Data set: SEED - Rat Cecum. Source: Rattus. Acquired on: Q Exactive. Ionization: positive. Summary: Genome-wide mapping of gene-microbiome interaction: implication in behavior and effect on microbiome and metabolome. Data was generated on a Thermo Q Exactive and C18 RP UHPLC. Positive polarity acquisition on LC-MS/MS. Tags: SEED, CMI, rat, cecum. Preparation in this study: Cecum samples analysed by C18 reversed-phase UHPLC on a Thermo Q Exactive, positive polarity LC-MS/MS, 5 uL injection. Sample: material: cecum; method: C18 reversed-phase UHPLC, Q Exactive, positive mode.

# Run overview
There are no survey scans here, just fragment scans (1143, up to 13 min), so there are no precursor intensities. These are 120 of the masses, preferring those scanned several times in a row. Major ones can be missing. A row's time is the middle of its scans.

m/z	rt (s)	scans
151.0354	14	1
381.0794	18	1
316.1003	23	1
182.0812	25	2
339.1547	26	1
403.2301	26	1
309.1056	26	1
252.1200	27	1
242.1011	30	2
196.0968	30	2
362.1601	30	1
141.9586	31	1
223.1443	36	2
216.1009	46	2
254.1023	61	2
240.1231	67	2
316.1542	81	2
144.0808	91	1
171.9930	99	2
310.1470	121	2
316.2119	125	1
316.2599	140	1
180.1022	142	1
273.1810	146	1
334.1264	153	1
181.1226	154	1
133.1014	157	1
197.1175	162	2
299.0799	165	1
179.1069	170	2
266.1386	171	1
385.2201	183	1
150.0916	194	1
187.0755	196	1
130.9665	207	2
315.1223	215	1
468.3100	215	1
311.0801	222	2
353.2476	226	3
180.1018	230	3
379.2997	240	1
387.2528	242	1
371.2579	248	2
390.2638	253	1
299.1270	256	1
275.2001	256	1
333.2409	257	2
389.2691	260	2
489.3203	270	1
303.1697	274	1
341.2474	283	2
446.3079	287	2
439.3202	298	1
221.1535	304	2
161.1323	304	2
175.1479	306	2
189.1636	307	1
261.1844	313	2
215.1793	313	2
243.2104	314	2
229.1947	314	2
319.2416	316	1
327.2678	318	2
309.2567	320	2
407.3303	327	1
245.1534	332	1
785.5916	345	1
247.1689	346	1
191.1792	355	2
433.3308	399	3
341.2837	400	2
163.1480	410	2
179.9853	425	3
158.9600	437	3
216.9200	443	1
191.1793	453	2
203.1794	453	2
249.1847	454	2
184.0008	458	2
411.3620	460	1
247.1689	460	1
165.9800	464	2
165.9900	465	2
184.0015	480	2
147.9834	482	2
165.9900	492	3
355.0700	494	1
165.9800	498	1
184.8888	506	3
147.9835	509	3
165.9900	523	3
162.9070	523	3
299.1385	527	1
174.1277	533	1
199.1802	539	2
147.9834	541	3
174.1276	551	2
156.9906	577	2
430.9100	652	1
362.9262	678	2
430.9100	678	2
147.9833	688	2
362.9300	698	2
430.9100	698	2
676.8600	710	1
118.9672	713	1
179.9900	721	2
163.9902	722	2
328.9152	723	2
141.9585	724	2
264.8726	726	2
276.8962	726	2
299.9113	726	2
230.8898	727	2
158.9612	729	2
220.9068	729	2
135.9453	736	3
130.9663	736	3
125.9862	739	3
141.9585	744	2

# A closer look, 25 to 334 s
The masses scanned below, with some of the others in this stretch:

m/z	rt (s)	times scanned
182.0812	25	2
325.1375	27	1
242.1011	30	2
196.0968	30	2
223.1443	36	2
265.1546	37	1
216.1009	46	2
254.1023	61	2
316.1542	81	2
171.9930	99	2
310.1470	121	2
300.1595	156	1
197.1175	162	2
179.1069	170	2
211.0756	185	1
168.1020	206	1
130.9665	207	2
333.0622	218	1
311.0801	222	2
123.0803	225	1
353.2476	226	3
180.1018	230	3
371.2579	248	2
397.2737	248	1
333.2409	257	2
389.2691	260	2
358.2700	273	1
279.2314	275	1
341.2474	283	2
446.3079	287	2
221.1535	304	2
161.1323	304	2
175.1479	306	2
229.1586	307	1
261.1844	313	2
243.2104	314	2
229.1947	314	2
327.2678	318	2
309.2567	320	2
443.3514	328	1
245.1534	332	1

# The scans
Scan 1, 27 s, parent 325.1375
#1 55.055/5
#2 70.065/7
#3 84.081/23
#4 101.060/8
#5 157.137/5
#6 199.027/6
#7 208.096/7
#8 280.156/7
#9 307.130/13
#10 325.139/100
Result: Tentative composition C15H21N2O6+.
Annotated peaks:
- 325.139 precursor
- 307.130 C15H19N2O5+ (H2O lost)
- 208.096 C11H14NO3+
- 101.060 C5H9O2+
- 84.081 C5H10N+
- 70.065 C4H8N+
- 55.055 C4H7+

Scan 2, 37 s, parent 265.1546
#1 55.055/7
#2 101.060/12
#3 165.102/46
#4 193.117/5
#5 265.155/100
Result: Ion formula C14H21N2O3+; adduct and structure open.
Annotated peaks:
- 265.155 precursor
- 165.102 C9H13N2O+
- 101.060 C5H9O2+
- 55.055 C4H7+

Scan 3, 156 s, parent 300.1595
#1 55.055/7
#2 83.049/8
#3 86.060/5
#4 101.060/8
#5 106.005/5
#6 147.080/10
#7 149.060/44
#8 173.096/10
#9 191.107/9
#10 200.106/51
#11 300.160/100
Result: Ion formula C18H22NO3+; adduct and structure open.
Annotated peaks:
- 300.160 precursor
- 200.106 C13H14NO+
- 191.107 C12H15O2+
- 173.096 C12H13O+
- 149.060 C9H9O2+
- 147.080 C10H11O+
- 101.060 C5H9O2+
- 86.060 C4H8NO+
- 83.049 C5H7O+
- 55.055 C4H7+

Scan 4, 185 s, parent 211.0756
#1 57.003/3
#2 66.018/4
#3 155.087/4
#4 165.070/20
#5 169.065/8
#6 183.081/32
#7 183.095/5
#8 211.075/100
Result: Ion formula C14H11O2+; adduct and structure open.
Structure candidates, most likely first:
- Resveratrol, Oc1ccc(C=Cc2cc(O)cc(O)c2)cc1 as [M+H-H2O]+: 0.16
- 9,10-dihydroanthracene-1,4-dione, O=C1C=CC(=O)C2=C1Cc1ccccc1C2 as [M+H]+: 0.07
- 1,5-dihydroanthracene-2,6-dione, O=C1C=Cc2cc3c(cc2C1)C=CC(=O)C3 as [M+H]+: 0.05
- something else: 0.72
Annotated peaks:
- 211.075 precursor
- 183.081 C13H11O+ (CO lost)
- 169.065 C12H9O+ (C2H2O lost)
- 165.070 C13H9+ (CH2O2 lost)

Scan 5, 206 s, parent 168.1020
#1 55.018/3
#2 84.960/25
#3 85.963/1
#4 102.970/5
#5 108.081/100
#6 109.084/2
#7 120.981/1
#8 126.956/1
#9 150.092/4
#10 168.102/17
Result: Likely formula C9H13NO2 ([M+H]+, ion C9H14NO2+).
Annotated peaks:
- 168.102 precursor
- 150.092 C9H12NO+ (H2O lost)
- 108.081 C7H10N+ (C2H4O2 lost)

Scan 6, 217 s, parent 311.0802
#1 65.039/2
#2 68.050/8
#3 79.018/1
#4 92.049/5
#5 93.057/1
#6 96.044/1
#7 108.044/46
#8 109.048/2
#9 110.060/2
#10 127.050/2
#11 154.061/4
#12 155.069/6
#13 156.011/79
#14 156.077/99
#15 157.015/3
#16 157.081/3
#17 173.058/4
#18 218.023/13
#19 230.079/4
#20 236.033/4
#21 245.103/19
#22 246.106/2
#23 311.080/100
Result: C12H14N4O4S, seen as [M+H]+. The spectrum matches Sulfadimethoxine, COc1cc(NS(=O)(=O)c2ccc(N)cc2)nc(OC)n1 (MSI level 2). Ambiguous: Sulfadoxine (COc1ncnc(NS(=O)(=O)c2ccc(N)cc2)c1OC) fits too.
Annotated peaks:
- 311.080 precursor
- 245.103 C12H13N4O2+ (H2O2S lost)
- 218.023 C6H8N3O4S+ (C6H7N lost)
- 156.077 C6H10N3O2+
- 156.011 C6H6NO2S+
- 154.061 C6H8N3O2+
- 127.050 C5H7N2O2+
- 110.060 C6H8NO+
- 108.044 C6H6NO+
- 92.049 C6H6N+
- 65.039 C5H5+

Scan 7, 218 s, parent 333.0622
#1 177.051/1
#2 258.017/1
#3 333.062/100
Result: Comes out with scan 6, and the two masses fit one molecule, C12H14N4O4S, as [M+H]+ there and [M+Na]+ here. [M+Na]+ of C12H14N4O4S, probably Sulfadimethoxine, COc1cc(NS(=O)(=O)c2ccc(N)cc2)nc(OC)n1. Class: Benzene and substituted derivatives. Another ion of the same compound would help confirm this.
Annotated peaks:
- 333.062 precursor
- 177.051 C6H8N3NaO2+•

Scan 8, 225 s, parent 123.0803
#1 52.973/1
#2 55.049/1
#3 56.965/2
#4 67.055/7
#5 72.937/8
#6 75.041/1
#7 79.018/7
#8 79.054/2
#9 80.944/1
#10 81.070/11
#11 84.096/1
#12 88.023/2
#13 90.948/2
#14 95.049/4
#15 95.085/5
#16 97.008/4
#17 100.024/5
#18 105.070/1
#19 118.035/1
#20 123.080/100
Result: Likely formula C8H10O ([M+H]+, ion C8H11O+).
Annotated peaks:
- 123.080 precursor
- 105.070 C8H9+ (H2O lost)
- 95.085 C7H11+ (CO lost)
- 95.049 C6H7O+ (C2H4 lost)
- 81.070 C6H9+ (C2H2O lost)
- 79.054 C6H7+ (C2H4O lost)
- 79.018 C5H3O+ (C3H8 lost)
- 67.055 C5H7+ (C3H4O lost)

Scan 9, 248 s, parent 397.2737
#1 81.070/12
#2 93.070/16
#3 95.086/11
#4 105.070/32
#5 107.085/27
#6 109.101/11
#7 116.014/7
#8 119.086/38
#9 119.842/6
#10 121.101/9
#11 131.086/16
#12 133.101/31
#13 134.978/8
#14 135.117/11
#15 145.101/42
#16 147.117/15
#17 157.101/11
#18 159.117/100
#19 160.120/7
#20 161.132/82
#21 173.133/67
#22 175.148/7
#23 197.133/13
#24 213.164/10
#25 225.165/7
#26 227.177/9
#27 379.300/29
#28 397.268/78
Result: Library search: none. Formula candidates: C26H37O3+ 0.89. Assuming C26H37O3+: assigned product ions: 213.164 C16H21+, 197.133 C15H17+, 175.148 C13H19+, 173.133 C13H17+, 161.132 C12H17+, 159.117 C12H15+, 157.101 C12H13+, 147.117 C11H15+, 145.101 C11H13+, 135.117 C10H15+, 133.101 C10H13+, 131.086 C10H11+, 121.101 C9H13+, 119.086 C9H11+, 109.101 C8H13+, 107.085 C8H11+, 105.070 C8H9+, 95.086 C7H11+, 93.070 C7H9+, 81.070 C6H9+.

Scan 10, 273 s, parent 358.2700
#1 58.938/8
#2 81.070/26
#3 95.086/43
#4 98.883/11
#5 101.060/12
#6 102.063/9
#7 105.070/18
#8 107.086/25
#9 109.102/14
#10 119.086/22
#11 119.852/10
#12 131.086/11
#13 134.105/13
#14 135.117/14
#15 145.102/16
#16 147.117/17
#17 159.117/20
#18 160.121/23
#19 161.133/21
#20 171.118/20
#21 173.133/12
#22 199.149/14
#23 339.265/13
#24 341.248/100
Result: Tentative composition C18H36N3O4+. The call may need more than this one scan.
Structure candidates for C18H35N3O4 [M+H]+, most likely first:
- Leu-leu-leu, CC(C)CC(N)C(=O)NC(CC(C)C)C(=O)NC(CC(C)C)C(=O)O: 0.08
- Leu-Leu-Ile, CCC(C)C(NC(=O)C(CC(C)C)NC(=O)C(N)CC(C)C)C(=O)O: 0.03
- Ile-Ile-Ile, CCC(C)C(N)C(=O)NC(C(=O)NC(C(=O)O)C(C)CC)C(C)CC: 0.03
- something else: 0.86
Annotated peaks:
- 199.149 C15H19+
- 173.133 C13H17+
- 171.118 C13H15+
- 161.133 C12H17+
- 159.117 C12H15+
- 147.117 C11H15+
- 145.102 C11H13+
- 135.117 C10H15+
- 131.086 C10H11+
- 119.086 C9H11+
- 109.102 C8H13+
- 107.086 C8H11+
- 105.070 C8H9+
- 101.060 C5H9O2+
- 95.086 C7H11+
- 81.070 C6H9+

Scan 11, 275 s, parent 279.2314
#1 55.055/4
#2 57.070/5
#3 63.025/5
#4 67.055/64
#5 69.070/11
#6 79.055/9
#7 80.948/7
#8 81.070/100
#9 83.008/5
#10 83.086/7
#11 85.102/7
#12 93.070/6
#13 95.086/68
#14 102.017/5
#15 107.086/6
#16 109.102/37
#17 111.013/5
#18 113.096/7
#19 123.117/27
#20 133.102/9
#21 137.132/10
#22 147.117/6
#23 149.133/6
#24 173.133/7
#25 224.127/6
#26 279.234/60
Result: C18H30O2, [M+H]+: FA 18:3 or an isomer (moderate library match). Compound class: fatty acid.
Annotated peaks:
- 279.234 precursor
- 137.132 C10H17+
- 123.117 C9H15+
- 109.102 C8H13+
- 95.086 C7H11+
- 93.070 C7H9+
- 81.070 C6H9+
- 69.070 C5H9+
- 67.055 C5H7+

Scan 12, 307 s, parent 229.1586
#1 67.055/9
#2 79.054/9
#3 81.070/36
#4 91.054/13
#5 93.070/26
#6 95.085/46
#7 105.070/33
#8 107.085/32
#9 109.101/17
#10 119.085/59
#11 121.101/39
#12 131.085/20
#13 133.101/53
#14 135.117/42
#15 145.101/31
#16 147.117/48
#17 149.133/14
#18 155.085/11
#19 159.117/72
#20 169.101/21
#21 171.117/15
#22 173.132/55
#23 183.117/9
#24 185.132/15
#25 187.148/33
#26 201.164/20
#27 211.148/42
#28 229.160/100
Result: Ion formula C16H21O+; adduct and structure open.
Annotated peaks:
- 229.160 precursor
- 211.148 C16H19+ (H2O lost)
- 201.164 C15H21+ (CO lost)
- 187.148 C14H19+ (C2H2O lost)
- 185.132 C14H17+ (C2H4O lost)
- 183.117 C14H15+ (C2H6O lost)
- 173.132 C13H17+ (C3H4O lost)
- 171.117 C13H15+ (C3H6O lost)
- 169.101 C13H13+ (C3H8O lost)
- 159.117 C12H15+ (C4H6O lost)
- 155.085 C12H11+ (C4H10O lost)
- 149.133 C11H17+ (C5H4O lost)
- 147.117 C11H15+ (C5H6O lost)
- 145.101 C11H13+ (C5H8O lost)
- 135.117 C10H15+ (C6H6O lost)
- 133.101 C10H13+ (C6H8O lost)
- 131.085 C10H11+ (C6H10O lost)
- 121.101 C9H13+
- 119.085 C9H11+
- 109.101 C8H13+
- 107.085 C8H11+
- 105.070 C8H9+
- 95.085 C7H11+
- 93.070 C7H9+
- 91.054 C7H7+
- 81.070 C6H9+
- 79.054 C6H7+
- 67.055 C5H7+

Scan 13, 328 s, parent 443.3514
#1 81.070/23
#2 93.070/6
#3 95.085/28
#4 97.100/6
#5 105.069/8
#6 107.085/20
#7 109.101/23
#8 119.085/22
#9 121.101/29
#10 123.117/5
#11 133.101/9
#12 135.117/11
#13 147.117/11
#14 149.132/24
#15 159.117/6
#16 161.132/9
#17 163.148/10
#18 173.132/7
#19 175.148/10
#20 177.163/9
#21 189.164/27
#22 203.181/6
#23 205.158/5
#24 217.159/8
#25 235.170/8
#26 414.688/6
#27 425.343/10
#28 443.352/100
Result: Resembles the [M+H-2H2O]+ spectrum of Obeticholic acid (CCC1C(O)C2C3CCC(C(C)CCC(=O)O)C3(C)CCC2C2(C)CCC(O)CC12, m/z 385.3101); the precursor differs by +C3H6O. That gives C29H47O3+. The scaffold is a hypothesis.
Annotated peaks:
- 443.352 precursor
- 235.170 C15H23O2+
- 217.159 C15H21O+
- 205.158 C14H21O+
- 189.164 C14H21+
- 177.163 C13H21+
- 175.148 C13H19+
- 173.132 C13H17+
- 163.148 C12H19+
- 161.132 C12H17+
- 159.117 C12H15+
- 149.132 C11H17+
- 147.117 C11H15+
- 135.117 C10H15+
- 133.101 C10H13+
- 123.117 C9H15+
- 121.101 C9H13+
- 119.085 C9H11+
- 109.101 C8H13+
- 107.085 C8H11+
- 105.069 C8H9+
- 97.100 C7H13+
- 95.085 C7H11+
- 93.070 C7H9+
- 81.070 C6H9+

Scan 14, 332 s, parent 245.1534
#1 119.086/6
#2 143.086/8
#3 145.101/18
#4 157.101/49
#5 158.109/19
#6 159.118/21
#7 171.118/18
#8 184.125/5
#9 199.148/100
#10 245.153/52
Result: Ion formula C16H21O2+; adduct and structure open.
Annotated peaks:
- 245.153 precursor
- 199.148 C15H19+ (CH2O2 lost)
- 171.118 C13H15+ (C3H6O2 lost)
- 159.118 C12H15+ (C4H6O2 lost)
- 158.109 C12H14+•
- 157.101 C12H13+ (C4H8O2 lost)
- 145.101 C11H13+
- 143.086 C11H11+
- 119.086 C9H11+

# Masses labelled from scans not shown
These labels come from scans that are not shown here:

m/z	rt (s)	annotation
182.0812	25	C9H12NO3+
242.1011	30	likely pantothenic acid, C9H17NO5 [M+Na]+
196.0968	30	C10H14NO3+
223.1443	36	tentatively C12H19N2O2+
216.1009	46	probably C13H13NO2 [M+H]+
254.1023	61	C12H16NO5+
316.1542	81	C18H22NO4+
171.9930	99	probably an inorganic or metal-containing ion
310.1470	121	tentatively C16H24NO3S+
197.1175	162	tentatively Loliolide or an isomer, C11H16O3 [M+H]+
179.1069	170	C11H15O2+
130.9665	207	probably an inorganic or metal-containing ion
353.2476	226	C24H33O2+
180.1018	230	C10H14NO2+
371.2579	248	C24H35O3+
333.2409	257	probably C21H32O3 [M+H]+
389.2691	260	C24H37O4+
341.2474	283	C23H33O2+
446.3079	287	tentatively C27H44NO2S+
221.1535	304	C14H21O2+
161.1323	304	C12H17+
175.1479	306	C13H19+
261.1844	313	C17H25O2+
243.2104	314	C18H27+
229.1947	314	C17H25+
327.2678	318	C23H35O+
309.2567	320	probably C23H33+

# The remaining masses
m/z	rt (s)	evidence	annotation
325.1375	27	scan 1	tentatively C15H21N2O6+
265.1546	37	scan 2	C14H21N2O3+
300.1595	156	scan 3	C18H22NO3+
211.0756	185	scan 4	C14H11O2+
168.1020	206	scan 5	probably C9H13NO2 [M+H]+
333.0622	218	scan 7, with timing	probably [M+Na]+ of the molecule that gives 311.0801 (putatively Sulfadimethoxine or an isomer), often an added standard
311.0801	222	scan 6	putatively Sulfadimethoxine or an isomer, C12H14N4O4S [M+H]+, often an added standard
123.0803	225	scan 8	probably C8H10O [M+H]+
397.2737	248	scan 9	no label
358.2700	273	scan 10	tentatively C18H36N3O4+
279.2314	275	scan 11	tentatively FA 18:3 or an isomer, C18H30O2 [M+H]+
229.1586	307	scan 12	C16H21O+
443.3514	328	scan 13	C29H47O3+
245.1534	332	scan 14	C16H21O2+

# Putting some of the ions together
- At 222 s, 2 masses probably come from one molecule, putatively Sulfadimethoxine or an isomer (C12H14N4O4S), often an added standard: 311.0801 [M+H]+ and 333.0622 [M+Na]+.